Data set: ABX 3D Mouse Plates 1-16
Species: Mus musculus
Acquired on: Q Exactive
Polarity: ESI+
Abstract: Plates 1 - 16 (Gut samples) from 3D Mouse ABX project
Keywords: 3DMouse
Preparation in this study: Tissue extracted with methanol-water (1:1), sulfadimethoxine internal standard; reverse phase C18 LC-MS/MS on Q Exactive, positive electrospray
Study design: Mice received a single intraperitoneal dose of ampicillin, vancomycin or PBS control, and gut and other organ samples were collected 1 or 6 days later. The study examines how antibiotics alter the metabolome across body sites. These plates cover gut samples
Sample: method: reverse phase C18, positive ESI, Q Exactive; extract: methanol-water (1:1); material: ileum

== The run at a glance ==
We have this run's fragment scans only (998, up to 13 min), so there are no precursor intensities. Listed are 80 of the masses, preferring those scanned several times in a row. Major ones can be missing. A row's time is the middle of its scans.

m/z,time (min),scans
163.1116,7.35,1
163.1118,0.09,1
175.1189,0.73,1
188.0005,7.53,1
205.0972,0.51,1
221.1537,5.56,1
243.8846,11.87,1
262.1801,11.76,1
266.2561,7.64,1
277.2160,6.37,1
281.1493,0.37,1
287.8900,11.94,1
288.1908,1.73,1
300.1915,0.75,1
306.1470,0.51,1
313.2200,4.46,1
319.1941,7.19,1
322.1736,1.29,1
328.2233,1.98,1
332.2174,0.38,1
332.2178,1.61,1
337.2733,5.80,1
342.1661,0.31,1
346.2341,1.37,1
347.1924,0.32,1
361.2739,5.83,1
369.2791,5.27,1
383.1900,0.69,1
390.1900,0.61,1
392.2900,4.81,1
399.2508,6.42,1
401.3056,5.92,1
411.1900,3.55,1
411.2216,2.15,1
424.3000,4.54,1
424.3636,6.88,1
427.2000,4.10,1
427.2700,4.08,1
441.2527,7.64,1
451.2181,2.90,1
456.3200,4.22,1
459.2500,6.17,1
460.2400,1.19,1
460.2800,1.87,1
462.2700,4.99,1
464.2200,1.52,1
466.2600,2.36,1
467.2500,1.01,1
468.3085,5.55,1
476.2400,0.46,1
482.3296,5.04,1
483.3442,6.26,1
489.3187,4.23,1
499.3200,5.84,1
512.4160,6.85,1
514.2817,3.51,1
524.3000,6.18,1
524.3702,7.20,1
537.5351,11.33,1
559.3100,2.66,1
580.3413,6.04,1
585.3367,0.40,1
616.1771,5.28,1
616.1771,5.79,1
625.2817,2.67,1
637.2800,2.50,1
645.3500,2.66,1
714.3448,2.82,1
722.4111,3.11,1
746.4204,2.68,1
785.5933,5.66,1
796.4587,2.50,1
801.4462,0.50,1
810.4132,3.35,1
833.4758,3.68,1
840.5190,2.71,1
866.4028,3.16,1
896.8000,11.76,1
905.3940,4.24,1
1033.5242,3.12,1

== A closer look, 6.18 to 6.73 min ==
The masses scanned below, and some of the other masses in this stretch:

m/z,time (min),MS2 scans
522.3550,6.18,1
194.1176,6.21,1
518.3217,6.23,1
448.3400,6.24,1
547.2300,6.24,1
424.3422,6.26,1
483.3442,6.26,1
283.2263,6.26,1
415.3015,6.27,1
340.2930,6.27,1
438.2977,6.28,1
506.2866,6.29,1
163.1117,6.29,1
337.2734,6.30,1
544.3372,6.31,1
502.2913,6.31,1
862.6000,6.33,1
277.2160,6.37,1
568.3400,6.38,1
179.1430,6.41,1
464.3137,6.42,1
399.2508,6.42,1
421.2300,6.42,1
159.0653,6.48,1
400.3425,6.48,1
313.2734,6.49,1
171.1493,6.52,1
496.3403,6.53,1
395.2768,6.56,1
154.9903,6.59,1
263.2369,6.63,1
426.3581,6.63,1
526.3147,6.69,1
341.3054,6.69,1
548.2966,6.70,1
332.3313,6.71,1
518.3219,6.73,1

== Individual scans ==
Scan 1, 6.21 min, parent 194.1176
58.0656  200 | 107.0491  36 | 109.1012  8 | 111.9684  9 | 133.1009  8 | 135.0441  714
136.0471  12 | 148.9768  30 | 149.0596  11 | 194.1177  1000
Tentatively (4-carboxyphenyl)methyl-trimethylazanium, C[N+](C)(C)Cc1ccc(C(=O)O)cc1 (C11H16NO2, [M]+). Estimated probability 0.58.
Peak assignments: 194.1177 C11H16NO2+ (precursor); 135.0441 C8H7O2+ (C3H9N lost); 107.0491 C7H7O+ (C4H9NO lost); 58.0656 C3H8N+
Candidates for C11H16NO2 [M]+, with the chance of each: (4-carboxyphenyl)methyl-trimethylazanium, C[N+](C)(C)Cc1ccc(C(=O)O)cc1 (58%); (3-carboxyphenyl)methyl-trimethylazanium, C[N+](C)(C)Cc1cccc(C(=O)O)c1 (6%); other (36%)

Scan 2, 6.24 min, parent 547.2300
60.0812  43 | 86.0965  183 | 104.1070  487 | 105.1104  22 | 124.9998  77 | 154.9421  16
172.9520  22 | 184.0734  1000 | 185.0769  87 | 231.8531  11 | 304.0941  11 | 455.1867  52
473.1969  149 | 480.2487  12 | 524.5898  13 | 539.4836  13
Low-mass fragments fit 104.1070 C5H14NO+, 86.0965 C5H12N+. Often a marker: 104.1070 (choline); isomers are possible. No formula scored well. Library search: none.

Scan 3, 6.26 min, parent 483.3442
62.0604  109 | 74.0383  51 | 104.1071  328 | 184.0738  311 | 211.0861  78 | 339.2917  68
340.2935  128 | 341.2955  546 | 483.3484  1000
Low-mass fragments fit 104.1071 C5H14NO+, 62.0604 C2H8NO+. Often a marker: 104.1071 (choline); isomers are possible. No formula scored well. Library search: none.

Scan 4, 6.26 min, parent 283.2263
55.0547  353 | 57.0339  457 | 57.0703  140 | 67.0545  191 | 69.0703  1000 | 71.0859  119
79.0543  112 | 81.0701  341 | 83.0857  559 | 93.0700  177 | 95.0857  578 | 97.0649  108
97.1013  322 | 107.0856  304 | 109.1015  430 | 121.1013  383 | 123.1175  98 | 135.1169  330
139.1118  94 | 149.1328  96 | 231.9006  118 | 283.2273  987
Tentatively the lipid MG 14:1 (C17H32O4, [M+H-H2O]+). Estimated probability 0.55.
Peak assignments: 283.2273 C17H31O3+ (precursor); 149.1328 C11H17+; 139.1118 C9H15O+; 135.1169 C10H15+; 123.1175 C9H15+; 121.1013 C9H13+; 109.1015 C8H13+; 107.0856 C8H11+; 97.1013 C7H13+; 97.0649 C6H9O+; 95.0857 C7H11+; 93.0700 C7H9+; 83.0857 C6H11+; 81.0701 C6H9+; 79.0543 C6H7+; 71.0859 C5H11+; 69.0703 C5H9+; 67.0545 C5H7+; 57.0703 C4H9+; 57.0339 C3H5O+; 55.0547 C4H7+

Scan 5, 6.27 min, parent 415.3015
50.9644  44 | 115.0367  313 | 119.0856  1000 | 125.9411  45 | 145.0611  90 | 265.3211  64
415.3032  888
Low-mass fragments fit 145.0611 C5H9N2O3+, 119.0856 C9H11+. No formula scored well. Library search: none.

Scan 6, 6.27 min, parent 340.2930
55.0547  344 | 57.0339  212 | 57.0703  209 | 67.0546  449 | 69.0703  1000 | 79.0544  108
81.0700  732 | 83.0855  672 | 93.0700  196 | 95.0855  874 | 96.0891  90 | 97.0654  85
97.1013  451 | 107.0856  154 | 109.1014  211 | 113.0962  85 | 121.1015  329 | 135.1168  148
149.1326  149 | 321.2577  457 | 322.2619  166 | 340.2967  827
Low-mass fragments fit 135.1168 C10H15+, 121.1015 C9H13+, 113.0962 C7H13O+, 109.1014 C8H13+, 107.0856 C8H11+, 97.1013 C7H13+, 97.0654 C6H9O+, 95.0855 C7H11+, 93.0700 C7H9+, 83.0855 C6H11+, 81.0700 C6H9+, 79.0544 C6H7+, 69.0703 C5H9+, 67.0546 C5H7+, 57.0703 C4H9+, 57.0339 C3H5O+, 55.0547 C4H7+. No formula scored well. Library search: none.

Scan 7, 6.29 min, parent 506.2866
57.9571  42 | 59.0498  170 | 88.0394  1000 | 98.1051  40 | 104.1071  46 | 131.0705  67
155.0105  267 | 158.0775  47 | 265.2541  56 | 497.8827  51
Low-mass fragments fit 131.0705 C6H11O3+, 88.0394 C3H6NO2+, 59.0498 C3H7O+. No formula scored well. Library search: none.

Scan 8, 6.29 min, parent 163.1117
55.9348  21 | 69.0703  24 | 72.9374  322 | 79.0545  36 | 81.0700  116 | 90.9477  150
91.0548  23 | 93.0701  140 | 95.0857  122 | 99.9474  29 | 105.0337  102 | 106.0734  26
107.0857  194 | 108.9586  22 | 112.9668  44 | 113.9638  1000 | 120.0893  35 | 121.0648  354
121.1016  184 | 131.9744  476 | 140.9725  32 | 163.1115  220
Tentative composition C11H15O+. Some main peaks are unassigned, so the spectrum may be mixed.

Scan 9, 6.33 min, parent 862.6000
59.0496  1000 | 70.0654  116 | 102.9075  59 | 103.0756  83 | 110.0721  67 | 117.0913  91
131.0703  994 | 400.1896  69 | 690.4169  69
Low-mass fragments fit 131.0703 C6H11O3+, 117.0913 C6H13O2+, 103.0756 C5H11O2+, 70.0654 C4H8N+, 59.0496 C3H7O+. No formula scored well. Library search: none.

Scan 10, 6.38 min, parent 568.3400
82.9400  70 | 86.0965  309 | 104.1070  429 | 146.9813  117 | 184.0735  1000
Probably LPC 22:6, C30H50NO7P, as [M+H]+. Estimated probability 0.74.
Peak assignments: 184.0735 C5H15NO4P+; 104.1070 C5H14NO+; 86.0965 C5H12N+

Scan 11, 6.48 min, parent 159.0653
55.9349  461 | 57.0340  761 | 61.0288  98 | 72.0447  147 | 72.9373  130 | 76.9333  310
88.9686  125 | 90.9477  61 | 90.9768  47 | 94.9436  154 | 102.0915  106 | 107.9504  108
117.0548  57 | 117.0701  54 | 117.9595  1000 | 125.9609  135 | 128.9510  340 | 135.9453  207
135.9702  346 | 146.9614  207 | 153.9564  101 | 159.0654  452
Likely formula C7H10O4 ([M+H]+, ion C7H11O4+).

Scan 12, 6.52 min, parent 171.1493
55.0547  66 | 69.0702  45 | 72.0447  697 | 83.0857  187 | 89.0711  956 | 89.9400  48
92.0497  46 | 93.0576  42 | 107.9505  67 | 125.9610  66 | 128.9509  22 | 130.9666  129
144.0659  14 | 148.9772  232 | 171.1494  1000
Tentatively 3-Cyclohexyl-1,1-dimethylurea, CN(C)C(=O)NC1CCCCC1 (C9H18N2O, [M+H]+). Estimated probability 0.57.
Peak assignments: 171.1494 C9H19N2O+ (precursor); 92.0497 C6H6N+; 89.0711 C3H9N2O+ (C6H10 lost); 83.0857 C6H11+ (C3H8N2O lost); 72.0447 C3H6NO+ (C6H13N lost); 69.0702 C5H9+; 55.0547 C4H7+
Candidates for C9H18N2O [M+H]+, with the chance of each: 3-Cyclohexyl-1,1-dimethylurea, CN(C)C(=O)NC1CCCCC1 (57%); other (43%)

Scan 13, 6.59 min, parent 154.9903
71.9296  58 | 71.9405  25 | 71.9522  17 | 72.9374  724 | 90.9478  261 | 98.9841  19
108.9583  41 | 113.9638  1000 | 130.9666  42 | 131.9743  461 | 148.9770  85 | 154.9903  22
Reads as inorganic or metal-containing ion. Estimated probability 0.80.

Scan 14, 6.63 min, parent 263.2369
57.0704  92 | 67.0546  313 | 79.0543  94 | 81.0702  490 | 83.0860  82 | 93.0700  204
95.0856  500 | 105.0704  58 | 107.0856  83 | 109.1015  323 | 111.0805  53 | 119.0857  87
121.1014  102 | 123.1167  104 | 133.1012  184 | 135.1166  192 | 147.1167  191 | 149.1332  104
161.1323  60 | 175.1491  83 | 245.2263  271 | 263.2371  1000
The ion is C18H31O+. Estimated probability 1.00.
Peak assignments: 263.2371 C18H31O+ (precursor); 245.2263 C18H29+ (H2O lost); 175.1491 C13H19+ (C5H12O lost); 161.1323 C12H17+; 149.1332 C11H17+; 147.1167 C11H15+; 135.1166 C10H15+; 133.1012 C10H13+; 123.1167 C9H15+; 121.1014 C9H13+; 119.0857 C9H11+; 111.0805 C7H11O+; 109.1015 C8H13+; 107.0856 C8H11+; 105.0704 C8H9+; 95.0856 C7H11+; 93.0700 C7H9+; 83.0860 C6H11+; 81.0702 C6H9+; 79.0543 C6H7+; 67.0546 C5H7+; 57.0704 C4H9+

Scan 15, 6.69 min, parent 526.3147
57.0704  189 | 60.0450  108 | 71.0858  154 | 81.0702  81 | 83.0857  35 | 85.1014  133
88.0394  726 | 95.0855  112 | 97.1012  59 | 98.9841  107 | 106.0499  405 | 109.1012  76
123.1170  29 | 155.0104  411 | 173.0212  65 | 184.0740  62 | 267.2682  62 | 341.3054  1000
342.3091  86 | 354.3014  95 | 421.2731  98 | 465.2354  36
Tentatively the lipid LPS 18:0 (C24H48NO9P, [M+H]+). Estimated probability 0.69.
Peak assignments: 421.2731 C21H42O6P+; 354.3014 C21H40NO3+; 341.3054 C21H41O3+; 267.2682 C18H35O+; 184.0740 C5H15NO4P+; 173.0212 C3H10O6P+; 155.0104 C3H8O5P+; 109.1012 C8H13+; 106.0499 C3H8NO3+; 98.9841 H4O4P+; 97.1012 C7H13+; 95.0855 C7H11+; 88.0394 C3H6NO2+; 85.1014 C6H13+; 81.0702 C6H9+; 71.0858 C5H11+; 60.0450 C2H6NO+; 57.0704 C4H9+

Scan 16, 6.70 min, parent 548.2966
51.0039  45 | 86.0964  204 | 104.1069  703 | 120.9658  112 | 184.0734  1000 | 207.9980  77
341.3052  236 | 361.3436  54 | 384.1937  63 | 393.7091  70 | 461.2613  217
Elutes with scan 15, and the two masses fit one molecule, C24H48NO9P, as [M+H]+ there and [M+Na]+ here. So this ion is probably C24H48NNaO9P+.
Peak assignments: 361.3436 C23H46NaO+; 341.3052 C21H41O3+; 207.9980 C3H8NNaO6P+; 104.1069 C5H14NO+; 86.0964 C5H12N+

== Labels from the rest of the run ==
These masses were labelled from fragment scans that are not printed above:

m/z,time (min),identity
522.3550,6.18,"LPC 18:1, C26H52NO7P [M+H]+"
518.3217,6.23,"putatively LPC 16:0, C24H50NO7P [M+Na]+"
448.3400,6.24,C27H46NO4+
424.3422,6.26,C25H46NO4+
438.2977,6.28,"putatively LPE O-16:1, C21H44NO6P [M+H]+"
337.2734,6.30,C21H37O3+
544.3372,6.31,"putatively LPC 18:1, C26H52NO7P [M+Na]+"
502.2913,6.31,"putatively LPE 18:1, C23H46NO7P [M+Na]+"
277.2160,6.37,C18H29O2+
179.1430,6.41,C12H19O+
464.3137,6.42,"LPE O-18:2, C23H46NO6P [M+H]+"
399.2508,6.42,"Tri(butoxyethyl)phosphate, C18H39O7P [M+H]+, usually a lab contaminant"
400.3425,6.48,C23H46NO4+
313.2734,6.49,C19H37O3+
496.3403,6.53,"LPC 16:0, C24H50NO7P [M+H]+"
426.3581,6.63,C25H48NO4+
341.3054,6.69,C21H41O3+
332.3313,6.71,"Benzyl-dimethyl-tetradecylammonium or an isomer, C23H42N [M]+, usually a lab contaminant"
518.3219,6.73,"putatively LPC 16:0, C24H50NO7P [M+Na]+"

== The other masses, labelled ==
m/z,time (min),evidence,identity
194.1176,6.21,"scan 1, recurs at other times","tentatively (4-carboxyphenyl)methyl-trimethylazanium, C11H16NO2 [M]+, usually a lab contaminant (perhaps background, or a peak's tail)"
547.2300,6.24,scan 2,unknown
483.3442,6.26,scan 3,unknown
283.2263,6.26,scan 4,"tentatively MG 14:1, C17H32O4 [M+H-H2O]+"
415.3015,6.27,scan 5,unknown
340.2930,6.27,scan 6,unknown
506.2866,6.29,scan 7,unknown
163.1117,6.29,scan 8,tentatively C11H15O+ (the spectrum may be mixed)
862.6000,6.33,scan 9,unknown
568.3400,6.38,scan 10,"likely LPC 22:6, C30H50NO7P [M+H]+"
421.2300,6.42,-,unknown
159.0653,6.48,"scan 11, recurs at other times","probably C7H10O4 [M+H]+ (perhaps background, or a peak's tail)"
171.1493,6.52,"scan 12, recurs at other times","tentatively 3-Cyclohexyl-1,1-dimethylurea, C9H18N2O [M+H]+ (perhaps background, or a peak's tail)"
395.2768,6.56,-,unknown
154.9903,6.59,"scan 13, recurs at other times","probably an inorganic or metal-containing ion (perhaps background, or a peak's tail)"
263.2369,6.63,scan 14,C18H31O+
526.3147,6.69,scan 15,"tentatively LPS 18:0, C24H48NO9P [M+H]+"
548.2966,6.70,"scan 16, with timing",probably [M+Na]+ of the molecule that gives 526.3147 (tentatively LPS 18:0)

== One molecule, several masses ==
- At 6.69 min, 2 masses probably come from one molecule, tentatively LPS 18:0 (C24H48NO9P): 526.3147 [M+H]+ and 548.2966 [M+Na]+.